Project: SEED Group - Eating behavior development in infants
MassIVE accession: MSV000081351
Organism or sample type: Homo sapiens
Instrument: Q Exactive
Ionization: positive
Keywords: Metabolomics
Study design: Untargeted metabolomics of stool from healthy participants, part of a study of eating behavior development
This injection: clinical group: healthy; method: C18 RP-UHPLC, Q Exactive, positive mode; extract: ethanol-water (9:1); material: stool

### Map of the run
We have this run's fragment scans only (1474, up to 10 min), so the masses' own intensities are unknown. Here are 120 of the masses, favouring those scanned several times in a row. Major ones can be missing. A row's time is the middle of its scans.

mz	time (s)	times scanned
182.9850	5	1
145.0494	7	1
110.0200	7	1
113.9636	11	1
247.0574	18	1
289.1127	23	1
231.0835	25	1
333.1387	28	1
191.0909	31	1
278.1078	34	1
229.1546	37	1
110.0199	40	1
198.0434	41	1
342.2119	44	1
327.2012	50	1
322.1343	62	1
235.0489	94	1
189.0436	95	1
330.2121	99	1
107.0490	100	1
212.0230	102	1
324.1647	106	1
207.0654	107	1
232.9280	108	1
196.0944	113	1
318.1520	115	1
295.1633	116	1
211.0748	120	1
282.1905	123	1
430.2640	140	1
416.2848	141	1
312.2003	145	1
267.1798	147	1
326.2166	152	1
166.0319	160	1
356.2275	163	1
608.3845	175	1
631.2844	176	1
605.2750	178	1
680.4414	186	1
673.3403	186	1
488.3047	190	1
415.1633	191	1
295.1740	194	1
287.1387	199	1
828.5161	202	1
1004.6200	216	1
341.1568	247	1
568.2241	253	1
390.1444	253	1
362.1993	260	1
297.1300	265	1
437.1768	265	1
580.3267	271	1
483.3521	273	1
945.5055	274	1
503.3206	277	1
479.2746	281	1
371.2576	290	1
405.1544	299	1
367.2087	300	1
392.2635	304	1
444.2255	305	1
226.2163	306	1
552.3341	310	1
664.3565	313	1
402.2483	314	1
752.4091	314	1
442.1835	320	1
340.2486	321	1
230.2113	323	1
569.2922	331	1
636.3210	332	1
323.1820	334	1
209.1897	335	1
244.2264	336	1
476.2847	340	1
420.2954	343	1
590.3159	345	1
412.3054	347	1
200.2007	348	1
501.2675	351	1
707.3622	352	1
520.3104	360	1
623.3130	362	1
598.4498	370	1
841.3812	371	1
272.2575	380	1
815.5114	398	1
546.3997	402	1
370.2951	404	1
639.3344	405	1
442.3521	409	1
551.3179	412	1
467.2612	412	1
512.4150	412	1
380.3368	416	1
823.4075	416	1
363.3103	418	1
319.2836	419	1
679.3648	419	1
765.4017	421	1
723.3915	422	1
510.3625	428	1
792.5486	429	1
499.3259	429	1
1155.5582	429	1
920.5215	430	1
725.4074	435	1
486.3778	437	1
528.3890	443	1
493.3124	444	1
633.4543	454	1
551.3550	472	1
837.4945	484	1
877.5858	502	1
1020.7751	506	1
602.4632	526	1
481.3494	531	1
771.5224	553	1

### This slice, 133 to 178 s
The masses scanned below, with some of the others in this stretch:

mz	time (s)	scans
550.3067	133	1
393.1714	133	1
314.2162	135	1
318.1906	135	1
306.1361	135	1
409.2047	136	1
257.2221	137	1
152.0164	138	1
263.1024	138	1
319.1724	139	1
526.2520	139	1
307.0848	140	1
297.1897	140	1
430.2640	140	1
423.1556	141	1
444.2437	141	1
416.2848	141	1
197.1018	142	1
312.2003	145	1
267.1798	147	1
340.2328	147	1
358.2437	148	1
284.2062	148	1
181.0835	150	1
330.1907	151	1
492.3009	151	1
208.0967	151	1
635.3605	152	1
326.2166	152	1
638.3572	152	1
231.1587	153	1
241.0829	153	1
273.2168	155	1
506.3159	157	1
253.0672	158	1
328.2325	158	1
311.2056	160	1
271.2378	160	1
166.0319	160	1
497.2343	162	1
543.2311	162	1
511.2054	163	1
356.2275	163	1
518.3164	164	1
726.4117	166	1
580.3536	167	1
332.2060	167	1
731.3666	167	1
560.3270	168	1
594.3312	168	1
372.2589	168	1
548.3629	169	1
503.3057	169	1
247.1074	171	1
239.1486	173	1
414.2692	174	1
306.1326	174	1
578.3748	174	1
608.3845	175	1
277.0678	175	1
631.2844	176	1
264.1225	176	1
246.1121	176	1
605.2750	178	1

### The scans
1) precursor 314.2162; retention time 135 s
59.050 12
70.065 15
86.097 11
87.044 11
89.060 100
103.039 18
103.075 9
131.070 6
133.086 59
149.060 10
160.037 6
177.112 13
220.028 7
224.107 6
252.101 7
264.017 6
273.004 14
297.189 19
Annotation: Ion C13H32NO7+, likely [M+NH4]+ of C13H28O7; structure open. (p = 0.94).
Peaks: m/z 59.050 C3H7O+; m/z 87.044 C4H7O2+; m/z 89.060 C4H9O2+; m/z 103.039 C4H7O3+; m/z 103.075 C5H11O2+; m/z 131.070 C6H11O3+; m/z 149.060 C9H9O2+; m/z 297.189 C13H29O7+ loss of NH3

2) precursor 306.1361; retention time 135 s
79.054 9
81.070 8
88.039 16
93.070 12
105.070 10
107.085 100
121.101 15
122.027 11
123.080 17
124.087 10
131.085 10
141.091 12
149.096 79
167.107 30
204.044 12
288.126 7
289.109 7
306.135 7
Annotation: Ion C13H24NO5S+, likely [M+H]+ of C13H23NO5S; structure open. (p = 0.92).
Peaks: m/z 79.054 C6H7+; m/z 81.070 C6H9+; m/z 88.039 C3H6NO2+; m/z 93.070 C7H9+; m/z 105.070 C8H9+; m/z 107.085 C8H11+; m/z 122.027 C3H8NO2S+; m/z 123.080 C8H11O+; m/z 131.085 C10H11+; m/z 141.091 C8H13O2+; m/z 149.096 C10H13O+; m/z 167.107 C10H15O2+; m/z 288.126 C13H22NO4S+ loss of H2O; m/z 306.135 C13H24NO5S+ precursor

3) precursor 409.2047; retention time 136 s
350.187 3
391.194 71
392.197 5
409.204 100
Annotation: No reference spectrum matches. Candidate ion formulas, none certain: C17H30N4NaO6+ 0.16. Precursor loses H2O to 391.194.

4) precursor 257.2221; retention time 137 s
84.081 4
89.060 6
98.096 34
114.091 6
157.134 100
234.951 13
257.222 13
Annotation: Tentative composition C14H29N2O2+. This spectrum alone may not be enough to confirm it. (p = 0.65).
Candidates for C14H28N2O2 [M+H]+, with the chance of each: tetradecanediamide, NC(=O)CCCCCCCCCCCCC(N)=O 12%; not listed 88%
Peaks: m/z 84.081 C5H10N+; m/z 98.096 C6H12N+; m/z 114.091 C6H12NO+; m/z 157.134 C8H17N2O+; m/z 257.222 C14H29N2O2+ precursor

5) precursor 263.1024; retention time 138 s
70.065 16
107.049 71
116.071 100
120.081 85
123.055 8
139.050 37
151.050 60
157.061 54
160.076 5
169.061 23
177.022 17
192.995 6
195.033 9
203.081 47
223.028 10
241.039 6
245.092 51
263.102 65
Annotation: Ion C13H15N2O4+, likely [M+H]+ of C13H14N2O4; structure open. (p = 0.81).
Peaks: m/z 70.065 C4H8N+; m/z 107.049 C7H7O+; m/z 116.071 C5H10NO2+; m/z 120.081 C8H10N+; m/z 123.055 C6H7N2O+; m/z 139.050 C6H7N2O2+; m/z 151.050 C7H7N2O2+; m/z 157.061 C6H9N2O3+; m/z 160.076 C10H10NO+; m/z 169.061 C7H9N2O3+ loss of C6H6O; m/z 203.081 C11H11N2O2+ loss of C2H4O2; m/z 245.092 C13H13N2O3+ loss of H2O; m/z 263.102 C13H15N2O4+ precursor

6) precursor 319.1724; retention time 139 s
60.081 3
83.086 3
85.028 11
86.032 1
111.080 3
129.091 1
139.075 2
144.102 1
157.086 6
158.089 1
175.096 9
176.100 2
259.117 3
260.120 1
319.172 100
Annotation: Comes out with scan 1, and together they fit one molecule, C13H28O7, as [M+NH4]+ there and [M+Na]+ here. Tentatively hexaethylene glycol monomethyl ether, COCCOCCOCCOCCOCCOCCO (C13H28O7, [M+Na]+). Another ion of the same compound would help confirm this. (p = 0.64).
Peaks: m/z 83.086 C6H11+; m/z 85.028 C4H5O2+; m/z 111.080 C7H11O+; m/z 129.091 C7H13O2+; m/z 139.075 C8H11O2+; m/z 157.086 C8H13O3+; m/z 175.096 C8H15O4+; m/z 319.172 C13H28NaO7+ precursor

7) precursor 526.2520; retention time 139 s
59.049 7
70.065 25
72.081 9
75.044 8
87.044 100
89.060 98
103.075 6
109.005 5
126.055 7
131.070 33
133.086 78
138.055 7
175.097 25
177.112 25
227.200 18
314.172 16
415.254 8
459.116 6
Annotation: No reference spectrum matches. No confident formula. Low-mass fragments fit 138.055 C7H8NO2+, 131.070 C6H11O3+, 126.055 C6H8NO2+, 103.075 C5H11O2+, 89.060 C4H9O2+, 87.044 C4H7O2+, 75.044 C3H7O2+, 72.081 C4H10N+, 70.065 C4H8N+, 59.049 C3H7O+. Possible markers: 89.060 (polyethylene glycol unit), 70.065 (proline immonium).

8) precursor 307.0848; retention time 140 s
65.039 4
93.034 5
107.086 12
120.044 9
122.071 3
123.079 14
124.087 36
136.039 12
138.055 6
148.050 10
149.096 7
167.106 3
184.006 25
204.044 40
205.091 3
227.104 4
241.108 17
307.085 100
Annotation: Likely Cc1cc(C)nc(NS(=O)(=O)c2ccc(NC=O)cc2)n1 (C13H14N4O3S, [M+H]+). (p = 0.71). Class: Benzene and substituted derivatives.
Candidates for C13H14N4O3S [M+H]+, with the chance of each: Cc1cc(C)nc(NS(=O)(=O)c2ccc(NC=O)cc2)n1 71%; not listed 29%
Peaks: m/z 65.039 C5H5+; m/z 93.034 C6H5O+; m/z 107.086 C8H11+; m/z 120.044 C7H6NO+ from *c1ccc(NC=O)cc1; m/z 122.071 C6H8N3+ from *Nc1nc(C)cc(C)n1; m/z 123.079 C6H9N3+•; m/z 124.087 C6H10N3+ from *Nc1nc(C)cc(C)n1; m/z 136.039 C7H6NO2+; m/z 138.055 C7H8NO2+; m/z 148.050 C7H6N3O+; m/z 149.096 C10H13O+; m/z 184.006 C7H6NO3S+ from *S(=O)(=O)c1ccc(NC=O)cc1; m/z 204.044 C6H10N3O3S+; m/z 227.104 C13H13N3O+•; m/z 241.108 C13H13N4O+ loss of H2O2S; m/z 307.085 C13H15N4O3S+ precursor

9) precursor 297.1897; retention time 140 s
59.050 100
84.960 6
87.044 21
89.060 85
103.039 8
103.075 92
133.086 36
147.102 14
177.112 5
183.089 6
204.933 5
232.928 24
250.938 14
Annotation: Appears at about the same time as scan 6, and together they fit one molecule, C13H28O7, as [M+Na]+ there and [M+H]+ here. Tentatively hexaethylene glycol monomethyl ether, COCCOCCOCCOCCOCCOCCO (C13H28O7, [M+H]+). (p = 0.69).
Candidates for C13H28O7 [M+H]+, with the chance of each: hexaethylene glycol monomethyl ether, COCCOCCOCCOCCOCCOCCO 69%; not listed 31%
Peaks: m/z 59.050 C3H7O+; m/z 87.044 C4H7O2+; m/z 89.060 C4H9O2+; m/z 103.039 C4H7O3+; m/z 103.075 C5H11O2+; m/z 147.102 C7H15O3+; m/z 177.112 C8H17O4+

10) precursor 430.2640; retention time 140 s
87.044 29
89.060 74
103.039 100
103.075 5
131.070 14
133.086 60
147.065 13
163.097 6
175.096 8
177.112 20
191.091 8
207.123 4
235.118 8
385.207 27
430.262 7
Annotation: Tentatively CCOC(=O)COCCOCCOCCOCCOCCOCCOCCO (C18H36O10, [M+NH4]+). (p = 0.68).
Candidates for C18H36O10 [M+NH4]+, with the chance of each: CCOC(=O)COCCOCCOCCOCCOCCOCCOCCO 68%; COC(=O)CCOCCOCCOCCOCCOCCOCCOCCO 5%; not listed 27%
Peaks: m/z 87.044 C4H7O2+; m/z 89.060 C4H9O2+; m/z 103.039 C4H7O3+; m/z 103.075 C5H11O2+; m/z 131.070 C6H11O3+; m/z 147.065 C6H11O4+; m/z 163.097 C7H15O4+; m/z 175.096 C8H15O4+; m/z 177.112 C8H17O4+; m/z 191.091 C8H15O5+; m/z 207.123 C9H19O5+; m/z 235.118 C10H19O6+; m/z 385.207 C16H33O10+ loss of C2H7N; m/z 430.262 C18H40NO10+ precursor

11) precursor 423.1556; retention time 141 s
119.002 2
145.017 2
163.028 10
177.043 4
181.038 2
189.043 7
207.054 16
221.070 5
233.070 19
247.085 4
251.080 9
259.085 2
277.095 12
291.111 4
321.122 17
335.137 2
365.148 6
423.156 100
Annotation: Likely metal adduct ion. (p = 0.51)

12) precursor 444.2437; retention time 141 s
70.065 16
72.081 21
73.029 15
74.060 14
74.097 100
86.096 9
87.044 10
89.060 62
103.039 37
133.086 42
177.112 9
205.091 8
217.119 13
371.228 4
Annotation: Tentative composition C18H38NO11+. (p = 0.61).
Peaks: m/z 73.029 C3H5O2+; m/z 87.044 C4H7O2+; m/z 89.060 C4H9O2+; m/z 103.039 C4H7O3+; m/z 177.112 C8H17O4+; m/z 371.228 C16H35O9+ loss of C2H3NO2

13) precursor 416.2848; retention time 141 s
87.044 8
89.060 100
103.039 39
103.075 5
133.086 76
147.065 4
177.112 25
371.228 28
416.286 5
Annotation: Ion C18H42NO9+, likely [M+NH4]+ of C18H38O9; structure open. (p = 0.83).
Candidates for C18H38O9 [M+NH4]+, with the chance of each: 3,6,9,12,15,18,21,24-octaoxahexacosan-1-ol, CCOCCOCCOCCOCCOCCOCCOCCOCCO 41%; not listed 59%
Peaks: m/z 87.044 C4H7O2+; m/z 89.060 C4H9O2+; m/z 103.039 C4H7O3+; m/z 103.075 C5H11O2+; m/z 147.065 C6H11O4+; m/z 177.112 C8H17O4+; m/z 371.228 C16H35O9+ loss of C2H7N; m/z 416.286 C18H42NO9+ precursor

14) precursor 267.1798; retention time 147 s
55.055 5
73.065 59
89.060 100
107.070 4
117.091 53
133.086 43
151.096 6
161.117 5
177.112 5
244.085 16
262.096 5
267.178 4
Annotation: Composition C12H27O6+; not identified further. (p = 1.00). Class: Organooxygen compounds.
Peaks: m/z 55.055 C4H7+; m/z 73.065 C4H9O+; m/z 89.060 C4H9O2+; m/z 107.070 C4H11O3+; m/z 117.091 C6H13O2+; m/z 151.096 C6H15O4+; m/z 161.117 C8H17O3+; m/z 177.112 C8H17O4+ loss of C4H10O2; m/z 267.178 C12H27O6+ precursor

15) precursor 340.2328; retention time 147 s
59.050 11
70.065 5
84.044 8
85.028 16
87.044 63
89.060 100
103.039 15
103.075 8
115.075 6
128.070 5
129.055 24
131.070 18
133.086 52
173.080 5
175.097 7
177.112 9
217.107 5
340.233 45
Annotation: Composition C15H34NO7+; not identified further. Another ion of the same compound would help confirm this. (p = 0.96).
Peaks: m/z 59.050 C3H7O+; m/z 70.065 C4H8N+; m/z 84.044 C4H6NO+; m/z 85.028 C4H5O2+; m/z 87.044 C4H7O2+; m/z 89.060 C4H9O2+; m/z 103.039 C4H7O3+; m/z 103.075 C5H11O2+; m/z 115.075 C6H11O2+; m/z 128.070 C6H10NO2+; m/z 129.055 C6H9O3+; m/z 131.070 C6H11O3+; m/z 173.080 C8H13O4+; m/z 175.097 C8H15O4+; m/z 177.112 C8H17O4+; m/z 340.233 C15H34NO7+ precursor

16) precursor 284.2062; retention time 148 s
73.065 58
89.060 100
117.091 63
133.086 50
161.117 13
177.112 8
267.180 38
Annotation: Tentatively 3,6,9,12,15-Pentaoxaheptadecan-1-ol, CCOCCOCCOCCOCCOCCO (C12H26O6, [M+NH4]+). (p = 0.62).
Candidates for C12H26O6 [M+NH4]+, with the chance of each: 3,6,9,12,15-Pentaoxaheptadecan-1-ol, CCOCCOCCOCCOCCOCCO 62%; not listed 38%
Peaks: m/z 73.065 C4H9O+; m/z 89.060 C4H9O2+; m/z 117.091 C6H13O2+; m/z 267.180 C12H27O6+ loss of NH3

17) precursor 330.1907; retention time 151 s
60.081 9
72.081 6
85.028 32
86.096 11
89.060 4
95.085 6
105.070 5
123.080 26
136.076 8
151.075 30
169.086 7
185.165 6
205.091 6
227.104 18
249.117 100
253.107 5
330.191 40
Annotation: Tentative composition C16H28NO6+. A better scan would help confirm this.

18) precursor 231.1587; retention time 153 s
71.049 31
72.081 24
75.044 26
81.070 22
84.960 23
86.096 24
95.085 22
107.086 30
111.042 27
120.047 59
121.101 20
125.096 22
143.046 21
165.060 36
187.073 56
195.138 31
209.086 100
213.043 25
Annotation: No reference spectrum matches. No confident formula. Precursor loses 2 H2O to 195.138. Low-mass fragments fit 125.096 C8H13O+, 95.085 C7H11+, 86.096 C5H12N+, 81.070 C6H9+, 75.044 C3H7O2+, 72.081 C4H10N+, 71.049 C4H7O+.

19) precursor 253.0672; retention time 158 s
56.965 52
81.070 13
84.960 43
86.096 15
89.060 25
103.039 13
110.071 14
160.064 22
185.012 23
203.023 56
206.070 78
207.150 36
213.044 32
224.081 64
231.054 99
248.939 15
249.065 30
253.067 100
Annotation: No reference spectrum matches. No confident formula. Low-mass fragments fit 103.039 C4H7O3+, 89.060 C4H9O2+, 81.070 C6H9+. Possible markers: 89.060 (polyethylene glycol unit).

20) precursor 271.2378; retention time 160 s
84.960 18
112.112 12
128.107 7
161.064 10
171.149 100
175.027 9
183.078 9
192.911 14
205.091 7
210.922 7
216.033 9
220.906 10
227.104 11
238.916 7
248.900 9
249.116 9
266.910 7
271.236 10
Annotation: Ion C15H31N2O2+, likely [M+H]+ of C15H30N2O2; structure open. (p = 0.84).
Peaks: m/z 112.112 C7H14N+; m/z 128.107 C7H14NO+; m/z 171.149 C9H19N2O+; m/z 271.236 C15H31N2O2+ precursor

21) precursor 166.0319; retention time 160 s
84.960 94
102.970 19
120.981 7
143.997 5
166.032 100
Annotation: Likely inorganic or metal-containing ion. (p = 0.80)

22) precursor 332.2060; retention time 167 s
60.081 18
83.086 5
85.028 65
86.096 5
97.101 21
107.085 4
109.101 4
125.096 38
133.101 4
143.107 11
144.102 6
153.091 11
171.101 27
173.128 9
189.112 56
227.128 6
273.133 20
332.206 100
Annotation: Fragments are those of a acylcarnitine. Mass fits CAR 9:1;O2, C16H29NO6, as [M+H]+.
Peaks: m/z 60.081 C3H10N+; m/z 83.086 C6H11+; m/z 85.028 C4H5O2+; m/z 86.096 C5H12N+; m/z 97.101 C7H13+; m/z 107.085 C8H11+; m/z 109.101 C8H13+; m/z 125.096 C8H13O+; m/z 143.107 C8H15O2+; m/z 144.102 C7H14NO2+; m/z 153.091 C9H13O2+; m/z 171.101 C9H15O3+; m/z 189.112 C9H17O4+; m/z 227.128 C12H19O4+; m/z 273.133 C13H21O6+ loss of C3H9N; m/z 332.206 C16H30NO6+ precursor

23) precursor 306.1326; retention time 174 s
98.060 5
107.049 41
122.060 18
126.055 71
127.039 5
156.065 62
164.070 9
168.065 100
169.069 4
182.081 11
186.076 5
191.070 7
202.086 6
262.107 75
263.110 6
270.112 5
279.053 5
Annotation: Ion C16H20NO5+, likely [M+H]+ of C16H19NO5; structure open. (p = 0.71).
Peaks: m/z 98.060 C5H8NO+; m/z 107.049 C7H7O+; m/z 122.060 C7H8NO+; m/z 126.055 C6H8NO2+; m/z 127.039 C6H7O3+; m/z 156.065 C7H10NO3+; m/z 164.070 C9H10NO2+; m/z 168.065 C8H10NO3+; m/z 182.081 C9H12NO3+; m/z 186.076 C8H12NO4+; m/z 191.070 C11H11O3+; m/z 202.086 C12H12NO2+; m/z 262.107 C14H16NO4+ loss of C2H4O; m/z 270.112 C16H16NO3+ loss of 2 H2O

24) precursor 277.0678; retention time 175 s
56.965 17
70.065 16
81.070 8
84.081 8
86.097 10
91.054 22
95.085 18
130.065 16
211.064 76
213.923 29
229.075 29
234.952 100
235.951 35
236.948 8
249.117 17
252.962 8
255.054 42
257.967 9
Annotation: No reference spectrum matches. No confident formula. Low-mass fragments fit 130.065 C9H8N+, 95.085 C7H11+, 91.054 C7H7+, 84.081 C5H10N+, 81.070 C6H9+, 70.065 C4H8N+. Possible markers: 130.065 (indole methylene), 91.054 (benzyl or tropylium), 70.065 (proline immonium).

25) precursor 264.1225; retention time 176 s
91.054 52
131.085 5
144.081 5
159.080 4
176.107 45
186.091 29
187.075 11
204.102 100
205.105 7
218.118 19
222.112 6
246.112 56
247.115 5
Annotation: Likely 5-acetamido-4-oxo-6-phenylhexanoic acid, CC(=O)NC(Cc1ccccc1)C(=O)CCC(=O)O (C14H17NO4, [M+H]+). (p = 0.72).
Candidates for C14H17NO4 [M+H]+, with the chance of each: 5-acetamido-4-oxo-6-phenylhexanoic acid, CC(=O)NC(Cc1ccccc1)C(=O)CCC(=O)O 72%; not listed 28%
Peaks: m/z 91.054 C7H7+ benzyl/tropylium; m/z 131.085 C10H11+; m/z 144.081 C10H10N+; m/z 159.080 C11H11O+; m/z 176.107 C11H14NO+ loss of C3H4O3; m/z 186.091 C12H12NO+ loss of C2H6O3; m/z 187.075 C12H11O2+ loss of C2H7NO2; m/z 204.102 C12H14NO2+ from *CC(=O)C(Cc1ccccc1)NC(C)=O; m/z 218.118 C13H16NO2+ loss of CH2O2; m/z 222.112 C12H16NO3+ loss of C2H2O; m/z 246.112 C14H16NO3+ loss of H2O

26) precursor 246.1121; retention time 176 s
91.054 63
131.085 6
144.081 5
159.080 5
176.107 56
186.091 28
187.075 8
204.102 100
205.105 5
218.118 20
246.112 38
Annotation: Comes out with scan 25, and the two masses fit one molecule, C14H17NO4, as [M+H]+ there and [M+H-H2O]+ here. The ion is then C14H16NO3+.
Peaks: m/z 91.054 C7H7+; m/z 131.085 C10H11+; m/z 144.081 C10H10N+; m/z 159.080 C11H11O+ loss of C3H5NO2; m/z 176.107 C11H14NO+ loss of C3H2O2; m/z 186.091 C12H12NO+ loss of C2H4O2; m/z 187.075 C12H11O2+ loss of C2H5NO; m/z 204.102 C12H14NO2+ loss of C2H2O; m/z 218.118 C13H16NO2+ loss of CO; m/z 246.112 C14H16NO3+ precursor

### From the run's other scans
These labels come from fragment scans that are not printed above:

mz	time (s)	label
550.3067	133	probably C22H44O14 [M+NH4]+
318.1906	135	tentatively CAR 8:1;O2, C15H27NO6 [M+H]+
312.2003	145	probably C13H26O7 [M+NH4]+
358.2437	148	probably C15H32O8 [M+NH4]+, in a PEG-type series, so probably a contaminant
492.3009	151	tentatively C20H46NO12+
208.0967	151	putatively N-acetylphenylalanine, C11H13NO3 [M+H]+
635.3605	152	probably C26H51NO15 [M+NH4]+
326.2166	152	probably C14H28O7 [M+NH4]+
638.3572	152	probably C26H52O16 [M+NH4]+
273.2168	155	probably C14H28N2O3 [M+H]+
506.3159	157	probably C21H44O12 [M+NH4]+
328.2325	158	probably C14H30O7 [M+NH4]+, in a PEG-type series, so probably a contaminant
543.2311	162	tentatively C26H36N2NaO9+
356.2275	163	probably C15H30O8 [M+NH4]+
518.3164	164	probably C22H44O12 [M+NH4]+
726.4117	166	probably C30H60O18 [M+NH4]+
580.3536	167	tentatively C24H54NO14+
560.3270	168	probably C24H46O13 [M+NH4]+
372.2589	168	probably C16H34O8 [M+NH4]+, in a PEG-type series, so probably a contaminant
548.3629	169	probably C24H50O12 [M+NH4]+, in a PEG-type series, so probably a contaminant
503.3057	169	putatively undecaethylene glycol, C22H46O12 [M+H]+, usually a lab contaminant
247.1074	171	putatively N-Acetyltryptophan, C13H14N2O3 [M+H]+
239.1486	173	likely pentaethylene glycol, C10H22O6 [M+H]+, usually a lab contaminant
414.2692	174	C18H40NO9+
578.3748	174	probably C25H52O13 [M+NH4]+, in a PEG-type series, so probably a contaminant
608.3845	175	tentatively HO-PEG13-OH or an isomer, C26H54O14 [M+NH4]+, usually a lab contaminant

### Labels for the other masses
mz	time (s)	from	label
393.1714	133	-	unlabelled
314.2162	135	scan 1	probably C13H28O7 [M+NH4]+, in a PEG-type series, so probably a contaminant
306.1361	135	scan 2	probably C13H23NO5S [M+H]+
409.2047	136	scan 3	unlabelled
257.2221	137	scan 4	tentatively C14H29N2O2+
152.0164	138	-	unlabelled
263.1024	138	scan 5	probably C13H14N2O4 [M+H]+
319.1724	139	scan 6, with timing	probably [M+Na]+ of the molecule that gives 297.1897 (tentatively hexaethylene glycol monomethyl ether), usually a lab contaminant
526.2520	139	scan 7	unlabelled
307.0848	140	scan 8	likely Cc1cc(C)nc(NS(=O)(=O)c2ccc(NC=O)cc2)n1, C13H14N4O3S [M+H]+
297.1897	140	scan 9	tentatively hexaethylene glycol monomethyl ether, C13H28O7 [M+H]+, usually a lab contaminant
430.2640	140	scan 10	tentatively CCOC(=O)COCCOCCOCCOCCOCCOCCOCCO, C18H36O10 [M+NH4]+, usually a lab contaminant
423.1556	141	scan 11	probably a metal adduct ion
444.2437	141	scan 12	tentatively C18H38NO11+
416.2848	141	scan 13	probably C18H38O9 [M+NH4]+
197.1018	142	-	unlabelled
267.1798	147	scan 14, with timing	probably [M+H]+ of the molecule that gives 284.2062 (tentatively 3,6,9,12,15-Pentaoxaheptadecan-1-ol), usually a lab contaminant
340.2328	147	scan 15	probably C15H34NO7+
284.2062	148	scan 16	tentatively 3,6,9,12,15-Pentaoxaheptadecan-1-ol, C12H26O6 [M+NH4]+, usually a lab contaminant
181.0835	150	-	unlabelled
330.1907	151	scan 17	tentatively C16H28NO6+
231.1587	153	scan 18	unlabelled
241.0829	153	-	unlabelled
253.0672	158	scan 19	unlabelled
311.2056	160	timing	probably [M+H]+ of the molecule that gives 328.2325 (C14H30O7), in a PEG-type series, so probably a contaminant
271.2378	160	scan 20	probably C15H30N2O2 [M+H]+
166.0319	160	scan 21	probably an inorganic or metal-containing ion
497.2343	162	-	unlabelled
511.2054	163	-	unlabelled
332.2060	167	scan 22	CAR 9:1;O2, C16H29NO6 [M+H]+
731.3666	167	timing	probably [M+Na]+ of the molecule that gives 726.4117 (C30H60O18)
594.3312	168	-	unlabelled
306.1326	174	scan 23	probably C16H19NO5 [M+H]+
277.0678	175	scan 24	unlabelled
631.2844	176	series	likely a PEG-type polymer or detergent, one of a series with steps of C2H4O
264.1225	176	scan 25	likely 5-acetamido-4-oxo-6-phenylhexanoic acid, C14H17NO4 [M+H]+
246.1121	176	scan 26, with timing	probably [M+H-H2O]+ of the molecule that gives 264.1225 (likely 5-acetamido-4-oxo-6-phenylhexanoic acid)
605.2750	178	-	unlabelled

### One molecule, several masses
- At 140 s, 2 masses probably come from one molecule, tentatively hexaethylene glycol monomethyl ether (C13H28O7), usually a lab contaminant: 297.1897 [M+H]+ and 319.1724 [M+Na]+.
- At 148 s, 2 masses probably come from one molecule, tentatively 3,6,9,12,15-Pentaoxaheptadecan-1-ol (C12H26O6), usually a lab contaminant: 284.2062 [M+NH4]+ and 267.1798 [M+H]+.
- At 158 s, 2 masses probably come from one molecule, C14H30O7, in a PEG-type series, so probably a contaminant: 328.2325 [M+NH4]+ and 311.2056 [M+H]+.
- At 166 s, 2 masses probably come from one molecule, C30H60O18: 726.4117 [M+NH4]+ and 731.3666 [M+Na]+.
- At 176 s, 2 masses probably come from one molecule, likely 5-acetamido-4-oxo-6-phenylhexanoic acid (C14H17NO4): 264.1225 [M+H]+ and 246.1121 [M+H-H2O]+.